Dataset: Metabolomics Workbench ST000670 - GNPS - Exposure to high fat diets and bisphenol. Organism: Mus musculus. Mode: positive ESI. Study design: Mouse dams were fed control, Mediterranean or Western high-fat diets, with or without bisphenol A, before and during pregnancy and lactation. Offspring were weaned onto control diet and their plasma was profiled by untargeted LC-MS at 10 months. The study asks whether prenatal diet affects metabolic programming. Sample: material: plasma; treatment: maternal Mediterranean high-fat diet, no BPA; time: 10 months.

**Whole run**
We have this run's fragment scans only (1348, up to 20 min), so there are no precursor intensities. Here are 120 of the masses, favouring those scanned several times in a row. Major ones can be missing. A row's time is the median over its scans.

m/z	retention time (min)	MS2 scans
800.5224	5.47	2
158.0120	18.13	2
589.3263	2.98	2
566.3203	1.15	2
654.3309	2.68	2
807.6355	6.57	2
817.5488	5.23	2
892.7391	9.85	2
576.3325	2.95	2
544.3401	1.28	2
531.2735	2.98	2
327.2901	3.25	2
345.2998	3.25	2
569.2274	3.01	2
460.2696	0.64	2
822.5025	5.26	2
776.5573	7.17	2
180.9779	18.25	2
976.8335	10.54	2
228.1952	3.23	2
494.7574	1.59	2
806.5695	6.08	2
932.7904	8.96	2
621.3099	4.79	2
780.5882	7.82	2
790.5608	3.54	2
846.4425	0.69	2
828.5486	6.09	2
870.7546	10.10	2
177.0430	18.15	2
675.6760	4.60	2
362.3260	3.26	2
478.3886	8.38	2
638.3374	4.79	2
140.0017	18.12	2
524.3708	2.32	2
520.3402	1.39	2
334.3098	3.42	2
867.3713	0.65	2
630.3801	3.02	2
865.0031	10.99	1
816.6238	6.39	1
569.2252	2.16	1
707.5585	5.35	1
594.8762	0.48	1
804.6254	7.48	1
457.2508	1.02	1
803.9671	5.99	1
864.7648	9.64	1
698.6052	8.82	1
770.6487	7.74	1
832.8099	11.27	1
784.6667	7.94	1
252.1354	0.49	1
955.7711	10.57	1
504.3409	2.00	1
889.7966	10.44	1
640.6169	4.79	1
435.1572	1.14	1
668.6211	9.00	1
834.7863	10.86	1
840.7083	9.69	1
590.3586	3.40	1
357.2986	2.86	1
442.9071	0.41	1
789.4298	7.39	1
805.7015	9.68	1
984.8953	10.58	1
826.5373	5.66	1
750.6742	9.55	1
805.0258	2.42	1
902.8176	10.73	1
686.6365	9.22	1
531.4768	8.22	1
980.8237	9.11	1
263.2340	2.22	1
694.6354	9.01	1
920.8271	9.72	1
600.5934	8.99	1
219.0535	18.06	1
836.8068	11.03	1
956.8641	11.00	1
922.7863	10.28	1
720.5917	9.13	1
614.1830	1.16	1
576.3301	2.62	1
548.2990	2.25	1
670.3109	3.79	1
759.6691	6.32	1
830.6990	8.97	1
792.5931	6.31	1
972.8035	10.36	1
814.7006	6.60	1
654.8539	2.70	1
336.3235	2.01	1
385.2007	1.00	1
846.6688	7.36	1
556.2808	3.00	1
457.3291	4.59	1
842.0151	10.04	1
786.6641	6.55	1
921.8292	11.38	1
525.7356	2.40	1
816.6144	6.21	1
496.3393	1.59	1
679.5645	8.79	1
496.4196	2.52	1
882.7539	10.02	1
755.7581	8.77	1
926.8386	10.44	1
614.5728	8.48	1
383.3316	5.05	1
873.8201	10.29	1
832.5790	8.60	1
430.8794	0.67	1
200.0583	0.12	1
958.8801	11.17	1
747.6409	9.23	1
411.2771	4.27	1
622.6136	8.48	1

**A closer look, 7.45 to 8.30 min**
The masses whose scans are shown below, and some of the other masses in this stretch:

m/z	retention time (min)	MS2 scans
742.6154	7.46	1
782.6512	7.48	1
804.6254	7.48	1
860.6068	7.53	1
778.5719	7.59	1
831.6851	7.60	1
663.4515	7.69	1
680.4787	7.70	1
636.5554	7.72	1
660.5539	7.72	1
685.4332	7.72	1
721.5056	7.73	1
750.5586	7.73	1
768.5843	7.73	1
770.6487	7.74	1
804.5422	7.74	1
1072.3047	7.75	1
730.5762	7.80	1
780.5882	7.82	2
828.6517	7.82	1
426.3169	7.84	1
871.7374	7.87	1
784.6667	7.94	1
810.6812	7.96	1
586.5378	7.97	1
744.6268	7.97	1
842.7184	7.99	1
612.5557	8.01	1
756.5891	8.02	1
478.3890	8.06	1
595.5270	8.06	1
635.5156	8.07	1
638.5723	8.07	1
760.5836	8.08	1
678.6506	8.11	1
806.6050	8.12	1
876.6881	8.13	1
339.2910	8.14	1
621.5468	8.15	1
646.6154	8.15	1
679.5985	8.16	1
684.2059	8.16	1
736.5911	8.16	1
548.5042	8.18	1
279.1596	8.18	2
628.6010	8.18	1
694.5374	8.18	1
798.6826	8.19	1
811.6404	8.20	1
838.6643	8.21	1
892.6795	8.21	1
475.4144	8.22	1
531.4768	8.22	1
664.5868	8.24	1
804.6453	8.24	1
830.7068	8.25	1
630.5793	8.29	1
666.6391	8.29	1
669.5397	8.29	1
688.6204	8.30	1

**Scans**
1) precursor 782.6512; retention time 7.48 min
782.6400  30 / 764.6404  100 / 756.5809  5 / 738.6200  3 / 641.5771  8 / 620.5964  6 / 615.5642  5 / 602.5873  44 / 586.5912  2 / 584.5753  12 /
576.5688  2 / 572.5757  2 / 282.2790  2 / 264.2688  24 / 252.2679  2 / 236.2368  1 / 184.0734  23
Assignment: C46H88NO8+; most likely C46H87NO8 as [M+H]+. No structure assigned. (p = 0.96).
Assigned peaks: 264.2688 C18H34N+; 584.5753 C40H74NO+; 602.5873 C40H76NO2+; 620.5964 C40H78NO3+; 764.6404 C46H86NO7+ (H2O lost)

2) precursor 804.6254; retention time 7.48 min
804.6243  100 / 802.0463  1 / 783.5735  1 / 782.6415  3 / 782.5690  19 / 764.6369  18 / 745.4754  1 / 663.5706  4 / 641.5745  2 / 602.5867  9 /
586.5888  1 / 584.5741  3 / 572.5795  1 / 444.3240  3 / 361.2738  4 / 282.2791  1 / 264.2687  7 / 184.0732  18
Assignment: Tentative composition C46H88NNaO6P+. Another ion of the same compound would help confirm this. (p = 0.67).
Assigned peaks: 264.2687 C18H34N+; 282.2791 C18H36NO+; 764.6369 C46H87NO5P+ (HNaO lost); 804.6243 C46H88NNaO6P+ (precursor)

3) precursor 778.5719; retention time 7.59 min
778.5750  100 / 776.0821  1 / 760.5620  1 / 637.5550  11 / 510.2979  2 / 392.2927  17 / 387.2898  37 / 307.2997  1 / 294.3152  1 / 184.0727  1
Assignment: Ion formula C45H81NO7P+; adduct and structure open. (p = 1.00). Class: Glycerophospholipids.
Assigned peaks: 387.2898 C25H39O3+; 510.2979 C27H45NO6P+; 637.5550 C43H73O3+; 778.5750 C45H81NO7P+ (precursor)

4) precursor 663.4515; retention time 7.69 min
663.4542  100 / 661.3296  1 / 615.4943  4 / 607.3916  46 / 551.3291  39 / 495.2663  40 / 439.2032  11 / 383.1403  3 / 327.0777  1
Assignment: [M+H]+ of Tris(2,4-di-tert-butylphenyl)phosphate (C42H63O4P); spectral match. CC(C)(C)c1cc(C(C)(C)C)ccc1OP(=O)(Oc1ccc(C(C)(C)C)cc1C(C)(C)C)Oc1ccc(C(C)(C)C)cc1C(C)(C)C.
Assigned peaks: 383.1403 C22H24O4P+; 439.2032 C26H32O4P+; 495.2663 C30H40O4P+; 551.3291 C34H48O4P+; 607.3916 C38H56O4P+ (C4H8 lost); 663.4542 C42H64O4P+ (precursor)

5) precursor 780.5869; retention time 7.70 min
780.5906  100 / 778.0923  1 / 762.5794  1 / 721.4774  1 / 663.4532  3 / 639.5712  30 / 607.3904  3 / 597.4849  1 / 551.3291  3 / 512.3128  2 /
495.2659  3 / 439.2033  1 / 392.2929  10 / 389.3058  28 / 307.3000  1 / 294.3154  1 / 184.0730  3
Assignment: Ion formula C45H83NO7P+; adduct and structure open. (p = 1.00). Class: Glycerophospholipids.
Assigned peaks: 184.0730 C5H15NO4P+; 389.3058 C25H41O3+; 512.3128 C27H47NO6P+; 639.5712 C43H75O3+; 780.5906 C45H83NO7P+ (precursor)

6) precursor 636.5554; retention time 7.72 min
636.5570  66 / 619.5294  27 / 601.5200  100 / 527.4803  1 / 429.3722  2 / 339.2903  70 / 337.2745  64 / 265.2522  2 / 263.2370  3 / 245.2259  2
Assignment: Lipid: DG 18:1_18:2 (C39H70O5, [M+NH4]+).
Assigned peaks: 337.2745 C21H37O3+; 339.2903 C21H39O3+; 601.5200 C39H69O4+ (H2O + NH3 lost); 619.5294 C39H71O5+ (NH3 lost); 636.5570 C39H74NO5+ (precursor)

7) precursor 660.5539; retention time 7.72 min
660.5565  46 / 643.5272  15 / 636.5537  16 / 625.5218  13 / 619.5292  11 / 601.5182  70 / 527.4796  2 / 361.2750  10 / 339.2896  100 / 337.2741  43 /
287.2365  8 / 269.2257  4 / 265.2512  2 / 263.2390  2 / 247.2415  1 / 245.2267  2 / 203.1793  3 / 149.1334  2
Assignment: Fragments are those of a diacylglycerol. Mass fits DG 38:5, C41H70O5, as [M+NH4]+.
Assigned peaks: 287.2365 C20H31O+; 337.2741 C21H37O3+; 339.2896 C21H39O3+; 361.2750 C23H37O3+; 601.5182 C39H69O4+ (C2H5NO lost); 619.5292 C39H71O5+ (C2H3N lost); 625.5218 C41H69O4+ (H2O + NH3 lost); 643.5272 C41H71O5+ (NH3 lost); 660.5565 C41H74NO5+ (precursor)

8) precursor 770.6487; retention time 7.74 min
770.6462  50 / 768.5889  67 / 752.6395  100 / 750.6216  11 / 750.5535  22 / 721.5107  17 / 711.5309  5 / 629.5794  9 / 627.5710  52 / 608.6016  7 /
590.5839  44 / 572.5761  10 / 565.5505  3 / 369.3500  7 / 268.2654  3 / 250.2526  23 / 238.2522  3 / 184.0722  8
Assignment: C45H88NO8+; most likely C45H87NO8 as [M+H]+. No structure assigned. (p = 0.94).
Assigned peaks: 250.2526 C17H32N+; 369.3500 C27H45+; 572.5761 C39H74NO+; 590.5839 C39H76NO2+; 608.6016 C39H78NO3+; 627.5710 C42H75O3+; 752.6395 C45H86NO7+ (H2O lost); 770.6462 C45H88NO8+ (precursor)

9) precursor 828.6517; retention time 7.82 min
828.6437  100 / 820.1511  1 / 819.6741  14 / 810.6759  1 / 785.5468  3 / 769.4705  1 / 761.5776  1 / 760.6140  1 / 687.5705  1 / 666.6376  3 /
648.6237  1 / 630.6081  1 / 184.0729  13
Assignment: The ion is best explained as C47H91NO8P+.
Assigned peaks: 184.0729 C5H15NO4P+; 666.6376 C42H84NO4+; 687.5705 C40H80O6P+; 828.6437 C47H91NO8P+ (precursor)

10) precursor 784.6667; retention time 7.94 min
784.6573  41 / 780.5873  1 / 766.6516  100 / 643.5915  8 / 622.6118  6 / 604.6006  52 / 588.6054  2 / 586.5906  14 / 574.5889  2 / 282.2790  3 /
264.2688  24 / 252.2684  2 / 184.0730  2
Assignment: C46H90NO8+; most likely C46H89NO8 as [M+H]+. No structure assigned. (p = 1.00). Class: Sphingolipids.
Assigned peaks: 264.2688 C18H34N+; 586.5906 C40H76NO+; 604.6006 C40H78NO2+; 622.6118 C40H80NO3+; 643.5915 C39H79O6+; 766.6516 C46H88NO7+ (H2O lost); 784.6573 C46H90NO8+ (precursor)

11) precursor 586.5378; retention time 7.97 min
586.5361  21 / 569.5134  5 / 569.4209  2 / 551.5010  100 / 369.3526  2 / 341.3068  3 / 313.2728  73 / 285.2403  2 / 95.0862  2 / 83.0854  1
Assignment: Fragments are those of a diacylglycerol. Mass fits DG 16:0_16:0, C35H68O5, as [M+NH4]+. The spectrum gives chain length, not branching or attachment site.
Assigned peaks: 313.2728 C19H37O3+; 551.5010 C35H67O4+ (H2O + NH3 lost); 569.5134 C35H69O5+ (NH3 lost); 586.5361 C35H72NO5+ (precursor)

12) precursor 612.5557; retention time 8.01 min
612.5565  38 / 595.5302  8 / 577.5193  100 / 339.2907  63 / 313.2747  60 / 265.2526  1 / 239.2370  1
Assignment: Lipid: DG 16:0_18:1 (C37H70O5, [M+NH4]+).
Assigned peaks: 313.2747 C19H37O3+; 339.2907 C21H39O3+; 577.5193 C37H69O4+ (H2O + NH3 lost); 595.5302 C37H71O5+ (NH3 lost); 612.5565 C37H74NO5+ (precursor)

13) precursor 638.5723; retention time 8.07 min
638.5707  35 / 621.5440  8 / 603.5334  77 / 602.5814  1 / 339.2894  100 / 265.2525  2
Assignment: diacylglycerol; DG 18:1_18:1; C39H72O5; [M+NH4]+. Chain lengths come from the fragments; sn-positions and double-bond positions are open.
Assigned peaks: 339.2894 C21H39O3+; 603.5334 C39H71O4+ (H2O + NH3 lost); 621.5440 C39H73O5+ (NH3 lost); 638.5707 C39H76NO5+ (precursor)

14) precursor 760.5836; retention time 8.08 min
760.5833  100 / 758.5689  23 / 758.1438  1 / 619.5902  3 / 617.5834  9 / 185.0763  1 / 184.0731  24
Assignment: PC 34:1, C42H82NO8P, [M+H]+; phosphatidylcholine by its class-specific fragments.
Assigned peaks: 184.0731 C5H15NO4P+; 617.5834 C41H77O3+; 760.5833 C42H83NO8P+ (precursor)

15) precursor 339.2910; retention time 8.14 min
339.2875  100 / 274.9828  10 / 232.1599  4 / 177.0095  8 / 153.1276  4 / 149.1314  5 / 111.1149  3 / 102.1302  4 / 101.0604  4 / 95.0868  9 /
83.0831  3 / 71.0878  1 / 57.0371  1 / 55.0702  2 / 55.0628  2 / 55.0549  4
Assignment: Tentative composition C21H39O3+. This scan alone may not settle the call.

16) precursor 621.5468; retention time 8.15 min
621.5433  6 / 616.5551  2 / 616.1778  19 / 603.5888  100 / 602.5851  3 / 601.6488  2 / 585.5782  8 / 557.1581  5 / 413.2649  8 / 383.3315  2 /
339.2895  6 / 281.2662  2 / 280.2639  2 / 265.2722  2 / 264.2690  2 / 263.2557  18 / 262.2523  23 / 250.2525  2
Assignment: Appears at about the same time as scan 13, and the two masses fit one molecule, C39H72O5, as [M+NH4]+ there and [M+H]+ here. So this ion is probably C39H73O5+.

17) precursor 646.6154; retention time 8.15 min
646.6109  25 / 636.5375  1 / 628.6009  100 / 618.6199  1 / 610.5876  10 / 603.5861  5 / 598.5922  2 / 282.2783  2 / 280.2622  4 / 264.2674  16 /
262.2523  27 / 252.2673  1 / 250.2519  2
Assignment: Ion formula C42H80NO3+; adduct and structure open. (p = 0.99).
Assigned peaks: 262.2523 C18H32N+; 264.2674 C18H34N+; 280.2622 C18H34NO+; 628.6009 C42H78NO2+ (H2O lost); 646.6109 C42H80NO3+ (precursor)

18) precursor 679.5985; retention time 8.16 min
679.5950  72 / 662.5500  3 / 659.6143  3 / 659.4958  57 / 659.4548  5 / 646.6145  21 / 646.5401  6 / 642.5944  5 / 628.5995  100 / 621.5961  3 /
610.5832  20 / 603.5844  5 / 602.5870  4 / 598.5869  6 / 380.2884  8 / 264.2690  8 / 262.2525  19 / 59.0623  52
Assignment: Reads as inorganic or metal-containing ion. This scan alone may not settle the call. (p = 0.78)

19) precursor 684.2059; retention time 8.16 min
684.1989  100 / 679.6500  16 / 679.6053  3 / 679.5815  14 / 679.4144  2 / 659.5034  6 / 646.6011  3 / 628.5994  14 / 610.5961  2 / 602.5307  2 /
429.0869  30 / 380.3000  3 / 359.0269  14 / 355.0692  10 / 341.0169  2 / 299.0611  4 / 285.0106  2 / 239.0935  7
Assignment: Reads as siloxane background ion. This scan alone may not settle the call. (p = 0.93)

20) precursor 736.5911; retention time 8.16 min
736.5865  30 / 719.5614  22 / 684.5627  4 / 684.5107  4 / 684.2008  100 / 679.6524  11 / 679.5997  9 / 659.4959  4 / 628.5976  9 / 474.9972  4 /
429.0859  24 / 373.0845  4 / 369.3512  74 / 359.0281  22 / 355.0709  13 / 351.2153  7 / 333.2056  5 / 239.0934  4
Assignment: Tentative composition C47H78NO5+. This scan alone may not settle the call. Some main peaks are unassigned, so the spectrum may be mixed.

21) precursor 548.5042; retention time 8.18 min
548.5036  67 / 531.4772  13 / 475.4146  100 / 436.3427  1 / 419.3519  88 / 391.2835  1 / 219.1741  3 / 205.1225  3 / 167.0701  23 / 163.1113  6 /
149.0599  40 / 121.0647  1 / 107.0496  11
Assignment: Ion formula C35H66NO3+; adduct and structure open. (p = 1.00).
Assigned peaks: 107.0496 C7H7O+; 149.0599 C9H9O2+; 163.1113 C11H15O+; 167.0701 C9H11O3+; 419.3519 C27H47O3+; 475.4146 C31H55O3+ (C4H11N lost); 531.4772 C35H63O3+ (NH3 lost); 548.5036 C35H66NO3+ (precursor)

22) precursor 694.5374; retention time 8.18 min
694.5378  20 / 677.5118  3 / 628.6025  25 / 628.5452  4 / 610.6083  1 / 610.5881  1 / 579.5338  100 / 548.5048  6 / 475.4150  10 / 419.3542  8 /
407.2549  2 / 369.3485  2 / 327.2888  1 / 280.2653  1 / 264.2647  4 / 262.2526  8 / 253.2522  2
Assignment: Ion formula C37H77NO8P+; adduct and structure open. This scan alone may not settle the call.

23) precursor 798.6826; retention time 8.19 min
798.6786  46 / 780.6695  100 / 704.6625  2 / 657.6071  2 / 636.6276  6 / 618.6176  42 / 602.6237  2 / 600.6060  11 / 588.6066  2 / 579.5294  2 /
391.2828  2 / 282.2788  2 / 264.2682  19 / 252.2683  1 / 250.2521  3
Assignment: C47H92NO8+; most likely C47H91NO8 as [M+H]+. No structure assigned. (p = 1.00).
Assigned peaks: 264.2682 C18H34N+; 600.6060 C41H78NO+; 618.6176 C41H80NO2+; 636.6276 C41H82NO3+; 780.6695 C47H90NO7+ (H2O lost); 798.6786 C47H92NO8+ (precursor)

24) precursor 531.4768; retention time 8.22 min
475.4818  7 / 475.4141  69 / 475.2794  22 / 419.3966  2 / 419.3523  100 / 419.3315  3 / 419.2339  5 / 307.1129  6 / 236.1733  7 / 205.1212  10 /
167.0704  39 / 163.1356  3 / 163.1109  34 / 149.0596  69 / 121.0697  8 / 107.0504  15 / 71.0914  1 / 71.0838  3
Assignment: [M+H]+ of C35H62O3; probably Irganox 1076, CCCCCCCCCCCCCCCCCCOC(=O)CCc1cc(C(C)(C)C)c(O)c(C(C)(C)C)c1 or a near isomer. (p = 0.76). Class: Fatty Acyls.
Assigned peaks: 149.0596 C9H9O2+; 163.1109 C11H15O+; 167.0704 C9H11O3+; 205.1212 C13H17O2+; 419.3523 C27H47O3+; 475.4141 C31H55O3+ (C4H8 lost)

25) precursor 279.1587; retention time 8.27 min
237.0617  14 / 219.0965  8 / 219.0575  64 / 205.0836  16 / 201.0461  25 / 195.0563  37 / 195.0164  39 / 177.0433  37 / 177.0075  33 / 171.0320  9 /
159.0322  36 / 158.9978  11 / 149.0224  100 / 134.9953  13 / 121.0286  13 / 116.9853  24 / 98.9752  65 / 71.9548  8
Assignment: C16H23O4+; most likely C16H22O4 as [M+H]+. No structure assigned. Some main peaks are unassigned, so the spectrum may be mixed.

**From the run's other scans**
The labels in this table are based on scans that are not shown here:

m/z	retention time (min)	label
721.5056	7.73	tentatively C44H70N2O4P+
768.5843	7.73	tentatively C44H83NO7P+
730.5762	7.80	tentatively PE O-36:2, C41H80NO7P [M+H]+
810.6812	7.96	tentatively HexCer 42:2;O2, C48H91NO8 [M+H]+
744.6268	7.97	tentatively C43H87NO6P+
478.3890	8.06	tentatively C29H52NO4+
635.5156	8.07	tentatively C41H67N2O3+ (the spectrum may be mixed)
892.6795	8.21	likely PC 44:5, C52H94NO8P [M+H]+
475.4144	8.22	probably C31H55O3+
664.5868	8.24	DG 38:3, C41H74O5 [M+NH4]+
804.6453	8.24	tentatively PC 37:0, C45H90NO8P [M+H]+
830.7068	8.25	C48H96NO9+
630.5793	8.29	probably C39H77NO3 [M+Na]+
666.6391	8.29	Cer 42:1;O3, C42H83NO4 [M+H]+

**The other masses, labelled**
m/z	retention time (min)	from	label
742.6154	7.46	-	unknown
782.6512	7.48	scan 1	probably C46H87NO8 [M+H]+
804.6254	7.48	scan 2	tentatively C46H88NNaO6P+
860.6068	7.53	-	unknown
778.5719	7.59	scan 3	C45H81NO7P+
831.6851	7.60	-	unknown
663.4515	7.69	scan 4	putatively Tris(2,4-di-tert-butylphenyl)phosphate, C42H63O4P [M+H]+, usually a lab contaminant
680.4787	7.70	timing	probably [M+NH4]+ of the molecule that gives 663.4515 (putatively Tris(2,4-di-tert-butylphenyl)phosphate), usually a lab contaminant
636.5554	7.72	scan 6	DG 18:1_18:2, C39H70O5 [M+NH4]+
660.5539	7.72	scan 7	DG 38:5, C41H70O5 [M+NH4]+
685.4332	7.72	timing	probably [M+Na]+ of the molecule that gives 663.4515 (putatively Tris(2,4-di-tert-butylphenyl)phosphate), usually a lab contaminant
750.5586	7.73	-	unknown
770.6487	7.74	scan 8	probably C45H87NO8 [M+H]+
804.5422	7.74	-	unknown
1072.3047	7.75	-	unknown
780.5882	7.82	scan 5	C45H83NO7P+
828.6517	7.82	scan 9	C47H91NO8P+
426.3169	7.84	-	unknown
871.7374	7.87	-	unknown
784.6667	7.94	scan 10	probably C46H89NO8 [M+H]+
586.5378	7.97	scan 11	DG 16:0_16:0, C35H68O5 [M+NH4]+
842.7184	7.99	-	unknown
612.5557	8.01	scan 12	DG 16:0_18:1, C37H70O5 [M+NH4]+
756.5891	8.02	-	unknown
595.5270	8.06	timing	probably [M+H]+ of the molecule that gives 612.5557 (DG 16:0_18:1)
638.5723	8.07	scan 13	DG 18:1_18:1, C39H72O5 [M+NH4]+
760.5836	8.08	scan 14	PC 34:1, C42H82NO8P [M+H]+
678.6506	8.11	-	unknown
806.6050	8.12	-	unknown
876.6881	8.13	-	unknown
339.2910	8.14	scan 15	tentatively C21H39O3+
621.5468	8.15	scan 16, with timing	probably [M+H]+ of the molecule that gives 638.5723 (DG 18:1_18:1)
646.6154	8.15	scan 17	C42H80NO3+
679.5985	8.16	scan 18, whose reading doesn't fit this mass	unknown
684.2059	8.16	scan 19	probably a siloxane background ion
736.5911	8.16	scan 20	tentatively C47H78NO5+ (the spectrum may be mixed)
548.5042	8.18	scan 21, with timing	probably [M+NH4]+ of the molecule that gives 531.4768 (likely Irganox 1076 or an isomer), usually a lab contaminant
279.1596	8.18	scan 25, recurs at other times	probably C16H22O4 [M+H]+ (the spectrum may be mixed) (perhaps background, or a peak's tail)
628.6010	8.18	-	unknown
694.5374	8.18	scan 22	probably C37H77NO8P+
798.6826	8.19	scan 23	probably C47H91NO8 [M+H]+
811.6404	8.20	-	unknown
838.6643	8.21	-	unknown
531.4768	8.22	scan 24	likely Irganox 1076 or an isomer, C35H62O3 [M+H]+, usually a lab contaminant
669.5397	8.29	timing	probably [M+Na]+ of the molecule that gives 664.5868 (DG 38:3)
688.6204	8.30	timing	probably [M+Na]+ of the molecule that gives 666.6391 (Cer 42:1;O3)

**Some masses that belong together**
- At 7.69 min, 3 masses probably come from one molecule, putatively Tris(2,4-di-tert-butylphenyl)phosphate (C42H63O4P), usually a lab contaminant: 663.4515 [M+H]+, 685.4332 [M+Na]+ and 680.4787 [M+NH4]+.
- At 8.01 min, 2 masses probably come from one molecule, DG 16:0_18:1 (C37H70O5): 612.5557 [M+NH4]+ and 595.5270 [M+H]+.
- At 8.07 min, 2 masses probably come from one molecule, DG 18:1_18:1 (C39H72O5): 638.5723 [M+NH4]+ and 621.5468 [M+H]+.
- At 8.22 min, 2 masses probably come from one molecule, likely Irganox 1076 or an isomer (C35H62O3), usually a lab contaminant: 531.4768 [M+H]+ and 548.5042 [M+NH4]+.
- At 8.24 min, 2 masses probably come from one molecule, DG 38:3 (C41H74O5): 664.5868 [M+NH4]+ and 669.5397 [M+Na]+.
- At 8.29 min, 2 masses probably come from one molecule, Cer 42:1;O3 (C42H83NO4): 666.6391 [M+H]+ and 688.6204 [M+Na]+.